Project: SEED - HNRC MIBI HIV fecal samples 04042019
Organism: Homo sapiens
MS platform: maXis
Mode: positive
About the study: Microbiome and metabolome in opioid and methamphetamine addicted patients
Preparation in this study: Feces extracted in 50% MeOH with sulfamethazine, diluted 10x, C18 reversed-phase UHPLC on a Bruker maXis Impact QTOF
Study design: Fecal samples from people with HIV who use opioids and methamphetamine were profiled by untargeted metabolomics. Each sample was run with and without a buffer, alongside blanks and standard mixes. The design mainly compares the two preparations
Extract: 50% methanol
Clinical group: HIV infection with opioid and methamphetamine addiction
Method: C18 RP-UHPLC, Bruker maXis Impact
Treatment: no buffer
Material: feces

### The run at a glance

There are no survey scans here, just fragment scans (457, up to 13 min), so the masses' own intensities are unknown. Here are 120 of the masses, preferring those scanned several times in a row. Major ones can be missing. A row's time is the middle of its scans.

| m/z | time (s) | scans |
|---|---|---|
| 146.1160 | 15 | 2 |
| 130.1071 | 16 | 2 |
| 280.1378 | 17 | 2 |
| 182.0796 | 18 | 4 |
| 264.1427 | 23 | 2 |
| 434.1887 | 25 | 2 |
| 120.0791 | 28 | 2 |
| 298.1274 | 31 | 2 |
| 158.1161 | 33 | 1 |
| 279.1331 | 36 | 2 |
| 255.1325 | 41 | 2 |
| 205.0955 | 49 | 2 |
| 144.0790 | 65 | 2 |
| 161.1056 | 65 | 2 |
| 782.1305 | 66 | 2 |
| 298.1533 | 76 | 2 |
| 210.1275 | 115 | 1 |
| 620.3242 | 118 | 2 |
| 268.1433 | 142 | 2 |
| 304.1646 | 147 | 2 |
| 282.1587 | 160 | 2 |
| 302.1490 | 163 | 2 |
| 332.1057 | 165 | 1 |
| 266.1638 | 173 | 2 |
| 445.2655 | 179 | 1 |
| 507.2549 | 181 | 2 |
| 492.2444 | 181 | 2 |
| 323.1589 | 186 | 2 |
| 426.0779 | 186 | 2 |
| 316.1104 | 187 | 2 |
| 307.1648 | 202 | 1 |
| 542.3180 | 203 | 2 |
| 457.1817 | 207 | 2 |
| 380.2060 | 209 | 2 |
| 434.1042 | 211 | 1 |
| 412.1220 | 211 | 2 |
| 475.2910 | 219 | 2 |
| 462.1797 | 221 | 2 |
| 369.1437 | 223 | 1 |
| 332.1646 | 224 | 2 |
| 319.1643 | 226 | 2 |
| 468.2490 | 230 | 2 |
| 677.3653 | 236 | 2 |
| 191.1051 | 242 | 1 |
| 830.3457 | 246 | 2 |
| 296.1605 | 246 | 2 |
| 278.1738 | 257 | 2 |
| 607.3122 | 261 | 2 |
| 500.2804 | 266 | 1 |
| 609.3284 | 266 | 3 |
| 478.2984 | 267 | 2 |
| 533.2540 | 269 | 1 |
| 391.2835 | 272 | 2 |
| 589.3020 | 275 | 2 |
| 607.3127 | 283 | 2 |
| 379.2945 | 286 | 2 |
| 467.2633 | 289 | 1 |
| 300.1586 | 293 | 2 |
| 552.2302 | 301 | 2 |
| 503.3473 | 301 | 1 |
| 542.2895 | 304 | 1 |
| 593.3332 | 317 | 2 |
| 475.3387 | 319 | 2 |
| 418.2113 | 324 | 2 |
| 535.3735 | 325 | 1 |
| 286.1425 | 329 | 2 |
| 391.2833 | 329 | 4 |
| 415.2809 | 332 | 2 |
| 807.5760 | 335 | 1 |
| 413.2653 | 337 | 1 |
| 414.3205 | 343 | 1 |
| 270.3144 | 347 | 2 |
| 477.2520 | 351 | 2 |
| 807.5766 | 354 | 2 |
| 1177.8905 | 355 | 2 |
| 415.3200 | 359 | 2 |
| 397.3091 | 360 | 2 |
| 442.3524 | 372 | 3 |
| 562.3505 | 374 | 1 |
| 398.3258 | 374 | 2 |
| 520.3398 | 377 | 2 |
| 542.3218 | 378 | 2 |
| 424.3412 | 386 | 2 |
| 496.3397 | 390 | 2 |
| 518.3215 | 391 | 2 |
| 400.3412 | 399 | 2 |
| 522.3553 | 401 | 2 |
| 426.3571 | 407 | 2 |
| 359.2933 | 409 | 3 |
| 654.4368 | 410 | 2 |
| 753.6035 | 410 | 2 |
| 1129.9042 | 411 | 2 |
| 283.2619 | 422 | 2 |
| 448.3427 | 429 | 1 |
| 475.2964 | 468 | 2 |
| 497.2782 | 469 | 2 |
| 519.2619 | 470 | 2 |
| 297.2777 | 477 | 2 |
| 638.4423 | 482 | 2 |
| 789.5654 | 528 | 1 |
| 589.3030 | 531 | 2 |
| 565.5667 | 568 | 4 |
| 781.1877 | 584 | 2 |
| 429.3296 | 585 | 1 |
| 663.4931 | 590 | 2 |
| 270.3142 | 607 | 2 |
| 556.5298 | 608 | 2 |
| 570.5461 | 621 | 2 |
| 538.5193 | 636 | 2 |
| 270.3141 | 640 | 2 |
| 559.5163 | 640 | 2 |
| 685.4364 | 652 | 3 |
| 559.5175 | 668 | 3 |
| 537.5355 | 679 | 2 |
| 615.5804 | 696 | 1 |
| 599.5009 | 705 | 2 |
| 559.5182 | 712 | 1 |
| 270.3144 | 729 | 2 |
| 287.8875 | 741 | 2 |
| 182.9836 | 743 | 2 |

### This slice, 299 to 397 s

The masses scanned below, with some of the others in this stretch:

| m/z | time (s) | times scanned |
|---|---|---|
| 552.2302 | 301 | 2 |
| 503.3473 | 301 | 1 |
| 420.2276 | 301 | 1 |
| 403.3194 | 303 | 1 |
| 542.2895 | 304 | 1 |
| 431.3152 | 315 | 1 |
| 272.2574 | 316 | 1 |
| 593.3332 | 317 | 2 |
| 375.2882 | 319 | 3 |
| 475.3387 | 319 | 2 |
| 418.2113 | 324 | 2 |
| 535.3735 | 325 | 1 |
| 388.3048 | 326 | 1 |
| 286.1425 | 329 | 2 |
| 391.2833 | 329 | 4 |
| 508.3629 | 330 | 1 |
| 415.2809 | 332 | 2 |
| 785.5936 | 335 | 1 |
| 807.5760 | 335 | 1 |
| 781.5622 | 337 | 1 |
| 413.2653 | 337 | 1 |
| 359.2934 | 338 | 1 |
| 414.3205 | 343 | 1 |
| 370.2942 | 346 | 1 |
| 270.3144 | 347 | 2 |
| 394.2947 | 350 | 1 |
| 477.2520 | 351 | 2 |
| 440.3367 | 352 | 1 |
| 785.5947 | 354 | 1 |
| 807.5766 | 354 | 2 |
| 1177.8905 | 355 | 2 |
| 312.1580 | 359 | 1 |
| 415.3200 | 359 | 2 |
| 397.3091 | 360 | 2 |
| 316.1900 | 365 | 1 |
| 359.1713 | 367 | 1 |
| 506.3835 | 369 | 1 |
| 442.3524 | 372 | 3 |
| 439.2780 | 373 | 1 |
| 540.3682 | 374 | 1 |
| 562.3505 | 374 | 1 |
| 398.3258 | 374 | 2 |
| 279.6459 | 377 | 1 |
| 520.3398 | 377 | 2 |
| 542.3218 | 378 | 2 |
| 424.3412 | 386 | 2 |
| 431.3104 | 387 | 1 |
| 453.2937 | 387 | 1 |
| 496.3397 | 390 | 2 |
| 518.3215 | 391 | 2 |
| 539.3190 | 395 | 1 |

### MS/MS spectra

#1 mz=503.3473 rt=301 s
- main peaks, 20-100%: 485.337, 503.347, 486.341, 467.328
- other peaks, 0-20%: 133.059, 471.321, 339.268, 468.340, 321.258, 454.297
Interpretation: Tentative formulas, best first: C26H51N2O5S+, score 0.28. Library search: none.

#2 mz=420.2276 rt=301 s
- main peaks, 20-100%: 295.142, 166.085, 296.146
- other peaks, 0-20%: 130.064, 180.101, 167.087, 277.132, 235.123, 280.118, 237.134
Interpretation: Tentative composition C25H30N3O3+.
Peak formulas, by exact mass:
- 130.064 = C9H8N+
- 166.085 = C9H12NO2+
- 180.101 = C10H14NO2+
- 295.142 = C18H19N2O2+

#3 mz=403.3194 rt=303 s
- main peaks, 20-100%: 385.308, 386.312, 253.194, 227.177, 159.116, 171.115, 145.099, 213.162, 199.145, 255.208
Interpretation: Level 2: C26H46O5 | [M+H-2H2O]+ | CC(CCC(O)CCO)C1CCC2C3C(O)CC4CC(O)CCC4(C)C3CC(O)C12C.
Peak formulas, by exact mass:
- 145.099 = C11H13+
- 159.116 = C12H15+
- 171.115 = C13H15+
- 199.145 = C15H19+
- 213.162 = C16H21+
- 227.177 = C17H23+
- 255.208 = C19H27+
- 385.308 = C26H41O2+ (loss of H2O)

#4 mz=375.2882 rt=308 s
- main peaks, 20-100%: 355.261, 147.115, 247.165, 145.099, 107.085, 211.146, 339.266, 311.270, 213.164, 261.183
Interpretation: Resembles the [M+H-2H2O]+ spectrum of 3a,4b,7a-trihydroxy-5b-cholanoic acid (CC(CCC(=O)O)C1CCC2C3C(O)CC4C(O)C(O)CCC4(C)C3CCC12C, m/z 373.2737); the precursor differs by +H2. Ion formula C24H39O3+. Probably two more hydrogens (a reduced form); the site is not known. Treat the relationship as a lead only.
Peak formulas, by exact mass:
- 107.085 = C8H11+
- 145.099 = C11H13+
- 147.115 = C11H15+
- 247.165 = C16H23O2+
- 261.183 = C17H25O2+
- 339.266 = C24H35O+ (loss of 2 H2O)

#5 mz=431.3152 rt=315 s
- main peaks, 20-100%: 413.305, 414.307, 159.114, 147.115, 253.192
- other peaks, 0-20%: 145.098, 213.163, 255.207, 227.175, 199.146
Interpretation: Ion C27H43O4+, likely [M+H-2H2O]+ of C27H46O6; structure open.
Peak formulas, by exact mass:
- 147.115 = C11H15+
- 159.114 = C12H15+
- 199.146 = C15H19+
- 213.163 = C16H21+
- 227.175 = C17H23+
- 253.192 = C19H25+
- 255.207 = C19H27+
Chance of each structure:
- CC(CCCC(C)(O)C(=O)O)C1CCC2C3C(O)CC4CC(O)CCC4(C)C3CC(O)C12C as [M+H-2H2O]+ (0.12)
- CC(=CCCC(C)C1CCC2C3C(O)CC4CC(O)CCC4(C)C3CC(O)C12C)C(=O)O as [M+H-H2O]+ (0.04)
- CC(CCC(O)C(C)C(=O)O)C1CCC2C3C(O)CC4CC(O)CCC4(C)C3CC(O)C12C as [M+H-2H2O]+ (0.03)
- something else (0.81)

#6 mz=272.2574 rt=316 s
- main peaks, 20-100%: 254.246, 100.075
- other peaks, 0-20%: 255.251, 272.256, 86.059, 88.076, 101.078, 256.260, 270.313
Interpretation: Ion C16H34NO2+, likely [M+H]+ of C16H33NO2; structure open.
Peak formulas, by exact mass:
- 86.059 = C4H8NO+
- 88.076 = C4H10NO+
- 100.075 = C5H10NO+
- 254.246 = C16H32NO+ (loss of H2O)
- 272.256 = C16H34NO2+ precursor
Chance of each structure for C16H33NO2 [M+H]+:
- CCCCCCCCCCCCN1CCOC(O)C1 (in silico) (0.11)
- something else (0.89)

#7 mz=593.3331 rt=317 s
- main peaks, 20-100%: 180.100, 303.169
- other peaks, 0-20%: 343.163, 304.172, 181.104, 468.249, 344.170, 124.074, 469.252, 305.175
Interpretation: Tentatively Urobilinogen, CCC1=C(C)C(Cc2[nH]c(Cc3[nH]c(CC4NC(=O)C(C)=C4CC)c(C)c3CCC(=O)O)c(CCC(=O)O)c2C)NC1=O (C33H44N4O6, [M+H]+).
Peak formulas, by exact mass:
- 124.074 = C7H10NO+
- 180.100 = C10H14NO2+
- 344.170 = C22H22N3O+
Chance of each structure for C33H44N4O6 [M+H]+:
- Urobilinogen, CCC1=C(C)C(Cc2[nH]c(Cc3[nH]c(CC4NC(=O)C(C)=C4CC)c(C)c3CCC(=O)O)c(CCC(=O)O)c2C)NC1=O (0.65)
- CCC1=C(C)C(Cc2[nH]c(Cc3[nH]c(CC4NC(=O)C(CC)=C4C)c(C)c3CCC(=O)O)c(CCC(=O)O)c2C)NC1=O (0.06)
- something else (0.29)

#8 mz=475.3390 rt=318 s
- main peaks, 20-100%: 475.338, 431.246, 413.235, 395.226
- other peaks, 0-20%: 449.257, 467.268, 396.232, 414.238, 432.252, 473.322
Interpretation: Ion formula C27H48NaO5+; adduct and structure open. This ion alone may not settle the call. Some main peaks are unassigned, so the spectrum may be mixed.

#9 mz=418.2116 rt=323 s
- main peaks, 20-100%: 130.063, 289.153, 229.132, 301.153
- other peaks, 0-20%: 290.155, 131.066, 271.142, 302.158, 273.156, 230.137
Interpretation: Ion C25H28N3O3+, likely [M+H]+ of C25H27N3O3; structure open.
Peak formulas, by exact mass:
- 130.063 = C9H8N+
- 229.132 = C14H17N2O+
- 271.142 = C16H19N2O2+
- 273.156 = C16H21N2O2+
- 289.153 = C16H21N2O3+
- 301.153 = C17H21N2O3+

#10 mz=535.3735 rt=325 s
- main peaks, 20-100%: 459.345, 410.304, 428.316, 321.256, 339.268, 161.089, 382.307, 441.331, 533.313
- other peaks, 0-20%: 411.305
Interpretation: Tentative composition C30H51N2O6+. Likely class: Steroids and steroid derivatives.
Peak formulas, by exact mass:
- 339.268 = C24H35O+
- 382.307 = C26H40NO+
- 410.304 = C27H40NO2+
- 459.345 = C29H47O4+ (loss of CH4N2O2)
Chance of each structure for C30H50N2O6 [M+H]+:
- CC(CCC(=O)N(C)CC(=O)N(C)CC(=O)O)C1CCC2C3C(O)CC4CC(O)CCC4(C)C3CCC12C (0.23)
- something else (0.77)

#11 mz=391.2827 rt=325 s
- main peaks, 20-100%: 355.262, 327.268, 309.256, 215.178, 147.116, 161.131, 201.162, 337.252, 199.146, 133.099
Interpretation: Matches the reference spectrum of 12-Ketolithocholic acid. Formula C24H38O4, ion [M+H]+, structure CC(CCC(=O)O)C1CCC2C3CCC4CC(O)CCC4(C)C3CC(=O)C12C.
Peak formulas, by exact mass:
- 133.099 = C10H13+
- 147.116 = C11H15+
- 161.131 = C12H17+
- 199.146 = C15H19+
- 201.162 = C15H21+
- 215.178 = C16H23+
- 309.256 = C23H33+
- 327.268 = C23H35O+ (loss of CH2O2 + H2O)
- 337.252 = C24H33O+ (loss of 3 H2O)
- 355.262 = C24H35O2+ (loss of 2 H2O)

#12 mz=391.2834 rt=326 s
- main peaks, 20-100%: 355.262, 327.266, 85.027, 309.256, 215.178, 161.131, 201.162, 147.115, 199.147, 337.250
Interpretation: 12-Ketolithocholic acid, C24H38O4, [M+H]+, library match (level 2). SMILES CC(CCC(=O)O)C1CCC2C3CCC4CC(O)CCC4(C)C3CC(=O)C12C.
Peak formulas, by exact mass:
- 147.115 = C11H15+
- 161.131 = C12H17+
- 199.147 = C15H19+
- 201.162 = C15H21+
- 215.178 = C16H23+
- 309.256 = C23H33+
- 327.266 = C23H35O+ (loss of CH2O2 + H2O)
- 337.250 = C24H33O+ (loss of 3 H2O)
- 355.262 = C24H35O2+ (loss of 2 H2O)

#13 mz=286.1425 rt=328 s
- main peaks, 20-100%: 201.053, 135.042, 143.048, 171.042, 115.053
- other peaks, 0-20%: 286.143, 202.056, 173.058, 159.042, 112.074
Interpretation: Piperine, C17H19NO3, [M+H]+, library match (level 2). SMILES O=C(C=CC=Cc1ccc2c(c1)OCO2)N1CCCCC1.
Peak formulas, by exact mass:
- 112.074 = C6H10NO+ (*C(=O)N1CCCCC1)
- 115.053 = C9H7+
- 135.042 = C8H7O2+
- 143.048 = C10H7O+
- 159.042 = C10H7O2+
- 171.042 = C11H7O2+
- 173.058 = C11H9O2+ (*C=CC=Cc1ccc2c(c1)OCO2)
- 201.053 = C12H9O3+ (*C(=O)C=CC=Cc1ccc2c(c1)OCO2)
- 286.143 = C17H20NO3+ precursor

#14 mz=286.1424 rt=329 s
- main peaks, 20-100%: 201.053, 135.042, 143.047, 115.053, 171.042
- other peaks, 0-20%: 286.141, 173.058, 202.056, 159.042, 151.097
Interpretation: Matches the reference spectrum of Piperine. Formula C17H19NO3, ion [M+H]+, structure O=C(C=CC=Cc1ccc2c(c1)OCO2)N1CCCCC1.
Peak formulas, by exact mass:
- 115.053 = C9H7+
- 135.042 = C8H7O2+
- 143.047 = C10H7O+
- 159.042 = C10H7O2+
- 171.042 = C11H7O2+
- 173.058 = C11H9O2+ (*C=CC=Cc1ccc2c(c1)OCO2)
- 201.053 = C12H9O3+ (*C(=O)C=CC=Cc1ccc2c(c1)OCO2)
- 286.141 = C17H20NO3+ precursor

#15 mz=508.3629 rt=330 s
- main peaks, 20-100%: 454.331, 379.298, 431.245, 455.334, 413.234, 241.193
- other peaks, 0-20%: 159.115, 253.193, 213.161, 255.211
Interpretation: Ion C29H50NO6+, likely [M+H]+ of C29H49NO6; structure open.
Peak formulas, by exact mass:
- 159.115 = C12H15+
- 213.161 = C16H21+
- 241.193 = C18H25+
- 253.193 = C19H25+
- 379.298 = C27H39O+
Chance of each structure for C29H49NO6 [M+H]+:
- CC(CCCC(C)C1CCC2C3C(O)CC4CC(O)CCC4(C)C3CC(O)C12C)C(=O)NCC(=O)O (in silico) (0.16)
- something else (0.84)

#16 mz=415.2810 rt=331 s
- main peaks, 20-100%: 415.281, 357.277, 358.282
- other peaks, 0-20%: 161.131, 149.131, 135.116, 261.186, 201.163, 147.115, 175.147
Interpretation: Putatively ChenoDeoxyCholic acid (C24H40O4, [M+Na]+): CC(CCC(=O)O)C1CCC2C3C(O)CC4CC(O)CCC4(C)C3CCC12C The spectrum does not separate it from Isodeoxycholic acid (CC(CCC(=O)O)C1CCC2C3C(O)CC4CCCCC4(C)C3CC(O)C12C).
Peak formulas, by exact mass:
- 135.116 = C10H15+
- 147.115 = C11H15+
- 149.131 = C11H17+
- 161.131 = C12H17+
- 175.147 = C13H19+
- 201.163 = C15H21+
- 357.277 = C24H37O2+
- 415.281 = C24H40NaO4+ precursor

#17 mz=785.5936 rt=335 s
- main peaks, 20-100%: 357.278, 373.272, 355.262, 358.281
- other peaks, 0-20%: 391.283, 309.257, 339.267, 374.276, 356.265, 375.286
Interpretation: Elutes with scan 16, and together they fit one molecule, C24H40O4, as [M+Na]+ there and [2M+H]+ here. That would make the ion C48H81O8+.
Peak formulas, by exact mass:
- 309.257 = C23H33+
- 339.267 = C24H35O+
- 355.262 = C24H35O2+
- 357.278 = C24H37O2+
- 373.272 = C24H37O3+
- 375.286 = C24H39O3+
- 391.283 = C24H39O4+

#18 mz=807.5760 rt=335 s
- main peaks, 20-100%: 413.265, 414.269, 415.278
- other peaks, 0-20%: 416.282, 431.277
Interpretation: Elutes with scan 16, and the two masses fit one molecule, C24H40O4, as [M+Na]+ there and [2M+Na]+ here. So this ion is probably C48H80NaO8+.
Chance of each structure for C24H40O4 [2M+Na]+:
- ChenoDeoxyCholic acid, CC(CCC(=O)O)C1CCC2C3C(O)CC4CC(O)CCC4(C)C3CCC12C (0.12)
- Hyodeoxycholic acid, CC(CCC(=O)O)C1CCC2C3CC(O)C4CC(O)CCC4(C)C3CCC12C (0.09)
- CC(CCC(=O)O)C1CCC2C3CCC4CC(O)CCC4(C)C3C(O)CC12C (0.07)
- Isodeoxycholic acid, CC(CCC(=O)O)C1CCC2C3C(O)CC4CCCCC4(C)C3CC(O)C12C (0.03)
- something else (0.69)

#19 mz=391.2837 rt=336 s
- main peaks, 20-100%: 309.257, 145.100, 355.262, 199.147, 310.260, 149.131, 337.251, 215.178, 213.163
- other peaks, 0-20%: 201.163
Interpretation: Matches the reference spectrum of 12-Ketolithocholic acid. Formula C24H38O4, ion [M+H]+, structure CC(CCC(=O)O)C1CCC2C3CCC4CC(O)CCC4(C)C3CC(=O)C12C.
Peak formulas, by exact mass:
- 145.100 = C11H13+
- 149.131 = C11H17+
- 199.147 = C15H19+
- 201.163 = C15H21+
- 213.163 = C16H21+
- 215.178 = C16H23+
- 309.257 = C23H33+
- 337.251 = C24H33O+ (loss of 3 H2O)
- 355.262 = C24H35O2+ (loss of 2 H2O)

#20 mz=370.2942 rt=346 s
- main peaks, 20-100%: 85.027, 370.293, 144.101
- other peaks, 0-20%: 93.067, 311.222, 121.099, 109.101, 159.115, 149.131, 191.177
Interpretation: A weak lead: CAR 14:1, C21H40NO4, [M]+.
Peak formulas, by exact mass:
- 85.027 = C4H5O2+
- 109.101 = C8H13+
- 121.099 = C9H13+
- 144.101 = C7H14NO2+
- 149.131 = C11H17+
- 159.115 = C12H15+
- 191.177 = C14H23+
- 370.293 = C21H40NO4+ precursor

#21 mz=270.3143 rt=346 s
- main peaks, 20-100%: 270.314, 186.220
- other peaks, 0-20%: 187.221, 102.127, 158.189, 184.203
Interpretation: Ion formula C18H40N+; adduct and structure open. Likely class: Organonitrogen compounds.
Peak formulas, by exact mass:
- 102.127 = C6H16N+
- 158.189 = C10H24N+
- 184.203 = C12H26N+ (loss of C6H14)
- 186.220 = C12H28N+ (loss of C6H12)
- 270.314 = C18H40N+ precursor

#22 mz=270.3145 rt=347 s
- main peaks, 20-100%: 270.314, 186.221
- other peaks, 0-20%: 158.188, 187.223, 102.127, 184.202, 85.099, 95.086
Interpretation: Ion formula C18H40N+; adduct and structure open. Likely class: Organonitrogen compounds.
Peak formulas, by exact mass:
- 102.127 = C6H16N+
- 158.188 = C10H24N+
- 186.221 = C12H28N+ (loss of C6H12)
- 270.314 = C18H40N+ precursor

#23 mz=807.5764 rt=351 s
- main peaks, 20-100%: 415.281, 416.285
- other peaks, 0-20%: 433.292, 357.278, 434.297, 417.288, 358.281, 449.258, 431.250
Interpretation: Ion formula C48H80NaO8+; adduct and structure open.
Peak formulas, by exact mass:
- 357.278 = C24H37O2+

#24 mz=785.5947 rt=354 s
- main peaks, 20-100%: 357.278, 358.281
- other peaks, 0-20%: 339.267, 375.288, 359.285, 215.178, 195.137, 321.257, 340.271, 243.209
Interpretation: Ion formula C48H81O8+; adduct and structure open.
Peak formulas, by exact mass:
- 339.267 = C24H35O+
- 357.278 = C24H37O2+
- 375.288 = C24H39O3+

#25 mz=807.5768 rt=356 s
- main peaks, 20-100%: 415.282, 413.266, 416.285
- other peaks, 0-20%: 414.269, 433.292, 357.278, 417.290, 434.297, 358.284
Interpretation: Ion formula C48H80NaO8+; adduct and structure open. Likely class: Steroids and steroid derivatives.
Peak formulas, by exact mass:
- 413.266 = C26H37O4+
- 415.282 = C26H39O4+
- 433.292 = C26H41O5+

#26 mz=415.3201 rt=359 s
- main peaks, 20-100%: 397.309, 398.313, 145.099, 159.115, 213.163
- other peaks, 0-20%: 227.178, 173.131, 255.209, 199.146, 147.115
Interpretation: Level 2: trihydroxycholestanoic acid | C27H46O5 | [M+H-2H2O]+ | CC(CCCC(C)C1CCC2C3C(O)CC4CC(O)CCC4(C)C3CC(O)C12C)C(=O)O.
Peak formulas, by exact mass:
- 145.099 = C11H13+
- 147.115 = C11H15+
- 159.115 = C12H15+
- 173.131 = C13H17+
- 199.146 = C15H19+
- 213.163 = C16H21+
- 227.178 = C17H23+
- 255.209 = C19H27+
- 397.309 = C27H41O2+ (loss of H2O)

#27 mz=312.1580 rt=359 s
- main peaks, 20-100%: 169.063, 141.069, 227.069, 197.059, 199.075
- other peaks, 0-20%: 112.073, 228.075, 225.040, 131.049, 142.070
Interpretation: Ion formula C19H22NO3+; adduct and structure open.
Peak formulas, by exact mass:
- 112.073 = C6H10NO+
- 131.049 = C9H7O+
- 141.069 = C11H9+
- 169.063 = C12H9O+
- 197.059 = C13H9O2+
- 199.075 = C13H11O2+
- 227.069 = C14H11O3+ (loss of C5H11N)

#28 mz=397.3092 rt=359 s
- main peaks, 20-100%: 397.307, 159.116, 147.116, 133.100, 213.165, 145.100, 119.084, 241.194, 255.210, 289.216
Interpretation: Ion formula C27H41O2+; adduct and structure open. Likely class: Steroids and steroid derivatives.
Peak formulas, by exact mass:
- 119.084 = C9H11+
- 133.100 = C10H13+
- 145.100 = C11H13+
- 147.116 = C11H15+
- 159.116 = C12H15+
- 241.194 = C18H25+
- 255.210 = C19H27+
- 397.307 = C27H41O2+ precursor

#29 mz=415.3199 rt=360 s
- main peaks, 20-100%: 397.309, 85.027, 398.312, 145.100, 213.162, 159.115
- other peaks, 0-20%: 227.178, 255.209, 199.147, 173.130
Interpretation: trihydroxycholestanoic acid, C27H46O5, [M+H-2H2O]+, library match (level 2). SMILES CC(CCCC(C)C1CCC2C3C(O)CC4CC(O)CCC4(C)C3CC(O)C12C)C(=O)O.
Peak formulas, by exact mass:
- 145.100 = C11H13+
- 159.115 = C12H15+
- 173.130 = C13H17+
- 199.147 = C15H19+
- 213.162 = C16H21+
- 227.178 = C17H23+
- 255.209 = C19H27+
- 397.309 = C27H41O2+ (loss of H2O)

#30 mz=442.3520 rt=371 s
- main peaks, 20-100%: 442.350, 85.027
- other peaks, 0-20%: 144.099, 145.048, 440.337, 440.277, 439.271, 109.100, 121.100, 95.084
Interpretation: Level 3: CAR 18:1;O | C25H47NO5 | [M+H]+.
Peak formulas, by exact mass:
- 85.027 = C4H5O2+
- 95.084 = C7H11+
- 109.100 = C8H13+
- 121.100 = C9H13+
- 145.048 = C6H9O4+
- 442.350 = C25H48NO5+ precursor

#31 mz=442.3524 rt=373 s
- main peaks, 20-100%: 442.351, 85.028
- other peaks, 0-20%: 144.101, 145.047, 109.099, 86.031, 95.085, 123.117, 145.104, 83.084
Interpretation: Level 3: CAR 18:1;O | C25H47NO5 | [M+H]+.
Peak formulas, by exact mass:
- 85.028 = C4H5O2+
- 95.085 = C7H11+
- 109.099 = C8H13+
- 144.101 = C7H14NO2+
- 145.047 = C6H9O4+
- 442.351 = C25H48NO5+ precursor

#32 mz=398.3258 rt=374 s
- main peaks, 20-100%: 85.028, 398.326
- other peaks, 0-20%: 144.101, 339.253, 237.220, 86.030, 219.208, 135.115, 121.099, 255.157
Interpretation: Fragments are those of a acylcarnitine. Mass fits CAR 16:1, C23H43NO4, as [M+H]+.
Peak formulas, by exact mass:
- 85.028 = C4H5O2+
- 135.115 = C10H15+
- 144.101 = C7H14NO2+
- 219.208 = C16H27+
- 237.220 = C16H29O+
- 398.326 = C23H44NO4+ precursor

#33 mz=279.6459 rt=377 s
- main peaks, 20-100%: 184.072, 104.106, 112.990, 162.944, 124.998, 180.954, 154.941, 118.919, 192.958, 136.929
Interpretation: Formula: undetermined. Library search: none.

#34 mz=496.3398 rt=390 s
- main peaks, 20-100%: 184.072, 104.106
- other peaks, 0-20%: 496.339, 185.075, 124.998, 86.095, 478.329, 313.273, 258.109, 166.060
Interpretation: Level 3: LPC 16:0 | C24H50NO7P | [M+H]+.
Peak formulas, by exact mass:
- 86.095 = C5H12N+
- 104.106 = C5H14NO+
- 124.998 = C2H6O4P+
- 184.072 = C5H15NO4P+
- 496.339 = C24H51NO7P+ precursor

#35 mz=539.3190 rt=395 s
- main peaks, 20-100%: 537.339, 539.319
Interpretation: Tentative composition C27H48NaO9+. This ion alone may not settle the call.

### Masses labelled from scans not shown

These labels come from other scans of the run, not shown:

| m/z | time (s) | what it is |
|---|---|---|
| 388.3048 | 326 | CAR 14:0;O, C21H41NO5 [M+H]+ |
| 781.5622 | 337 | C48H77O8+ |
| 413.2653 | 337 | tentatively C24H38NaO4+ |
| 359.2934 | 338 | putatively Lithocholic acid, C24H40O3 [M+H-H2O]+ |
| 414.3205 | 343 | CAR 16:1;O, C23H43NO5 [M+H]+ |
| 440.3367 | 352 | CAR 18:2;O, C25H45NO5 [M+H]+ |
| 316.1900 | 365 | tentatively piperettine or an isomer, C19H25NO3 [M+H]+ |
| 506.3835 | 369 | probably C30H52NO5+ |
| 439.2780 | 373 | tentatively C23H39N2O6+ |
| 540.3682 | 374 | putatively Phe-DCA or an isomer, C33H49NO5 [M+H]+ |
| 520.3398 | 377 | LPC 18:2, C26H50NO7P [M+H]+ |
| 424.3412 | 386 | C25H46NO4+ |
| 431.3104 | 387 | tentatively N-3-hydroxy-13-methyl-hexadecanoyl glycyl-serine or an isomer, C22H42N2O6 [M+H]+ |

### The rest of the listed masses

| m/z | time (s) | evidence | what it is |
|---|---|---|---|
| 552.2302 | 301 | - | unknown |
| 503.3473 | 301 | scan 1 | unknown |
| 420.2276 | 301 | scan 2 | tentatively C25H30N3O3+ |
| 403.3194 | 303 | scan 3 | putatively CC(CCC(O)CCO)C1CCC2C3C(O)CC4CC(O)CCC4(C)C3CC(O)C12C, C26H46O5 [M+H-2H2O]+ |
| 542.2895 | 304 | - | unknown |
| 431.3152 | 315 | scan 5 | probably C27H46O6 [M+H-2H2O]+ |
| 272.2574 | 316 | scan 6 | probably C16H33NO2 [M+H]+ |
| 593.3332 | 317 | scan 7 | tentatively Urobilinogen, C33H44N4O6 [M+H]+ |
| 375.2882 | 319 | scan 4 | C24H39O3+ |
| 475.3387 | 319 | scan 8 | probably C27H48NaO5+ (the spectrum may be mixed) |
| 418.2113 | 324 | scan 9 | probably C25H27N3O3 [M+H]+ |
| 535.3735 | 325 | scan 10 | tentatively C30H51N2O6+ |
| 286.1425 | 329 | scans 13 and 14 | putatively Piperine, C17H19NO3 [M+H]+ |
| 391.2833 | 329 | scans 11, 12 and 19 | putatively 12-Ketolithocholic acid, C24H38O4 [M+H]+ |
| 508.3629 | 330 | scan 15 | probably C29H49NO6 [M+H]+ |
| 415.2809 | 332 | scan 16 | putatively ChenoDeoxyCholic acid or an isomer, C24H40O4 [M+Na]+ |
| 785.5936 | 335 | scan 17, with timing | probably [2M+H]+ of the molecule that gives 415.2809 (putatively ChenoDeoxyCholic acid or an isomer) |
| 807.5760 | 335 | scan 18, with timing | probably [2M+Na]+ of the molecule that gives 415.2809 (putatively ChenoDeoxyCholic acid or an isomer) |
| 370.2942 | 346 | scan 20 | tentatively CAR 14:1, C21H40NO4 [M]+ |
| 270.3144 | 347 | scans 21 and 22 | C18H40N+ |
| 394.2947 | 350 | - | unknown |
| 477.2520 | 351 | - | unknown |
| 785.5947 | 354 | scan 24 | C48H81O8+ |
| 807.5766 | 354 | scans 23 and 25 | C48H80NaO8+ |
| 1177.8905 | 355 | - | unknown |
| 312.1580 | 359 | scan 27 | C19H22NO3+ |
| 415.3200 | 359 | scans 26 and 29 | putatively trihydroxycholestanoic acid, C27H46O5 [M+H-2H2O]+ |
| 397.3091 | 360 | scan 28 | C27H41O2+ |
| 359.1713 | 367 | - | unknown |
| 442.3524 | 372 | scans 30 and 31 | CAR 18:1;O, C25H47NO5 [M+H]+ |
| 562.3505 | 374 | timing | probably [M+Na]+ of the molecule that gives 540.3682 (putatively Phe-DCA or an isomer) |
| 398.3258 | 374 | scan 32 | CAR 16:1, C23H43NO4 [M+H]+ |
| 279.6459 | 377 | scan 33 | unknown |
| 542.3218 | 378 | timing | probably [M+Na]+ of the molecule that gives 520.3398 (LPC 18:2) |
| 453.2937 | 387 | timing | probably [M+Na]+ of the molecule that gives 431.3104 (C22H42N2O6) |
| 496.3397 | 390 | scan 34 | LPC 16:0, C24H50NO7P [M+H]+ |
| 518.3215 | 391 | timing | probably [M+Na]+ of the molecule that gives 496.3397 (LPC 16:0) |
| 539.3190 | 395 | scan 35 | tentatively C27H48NaO9+ |

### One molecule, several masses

- At 332 s, 3 masses probably come from one molecule, putatively ChenoDeoxyCholic acid or an isomer (C24H40O4): 415.2809 [M+Na]+, 785.5936 [2M+H]+ and 807.5760 [2M+Na]+.
- At 374 s, 2 masses probably come from one molecule, putatively Phe-DCA or an isomer (C33H49NO5): 540.3682 [M+H]+ and 562.3505 [M+Na]+.
- At 377 s, 2 masses probably come from one molecule, LPC 18:2 (C26H50NO7P): 520.3398 [M+H]+ and 542.3218 [M+Na]+.
- At 387 s, 2 masses probably come from one molecule, tentatively N-3-hydroxy-13-methyl-hexadecanoyl glycyl-serine or an isomer (C22H42N2O6): 431.3104 [M+H]+ and 453.2937 [M+Na]+.
- At 390 s, 2 masses probably come from one molecule, LPC 16:0 (C24H50NO7P): 496.3397 [M+H]+ and 518.3215 [M+Na]+.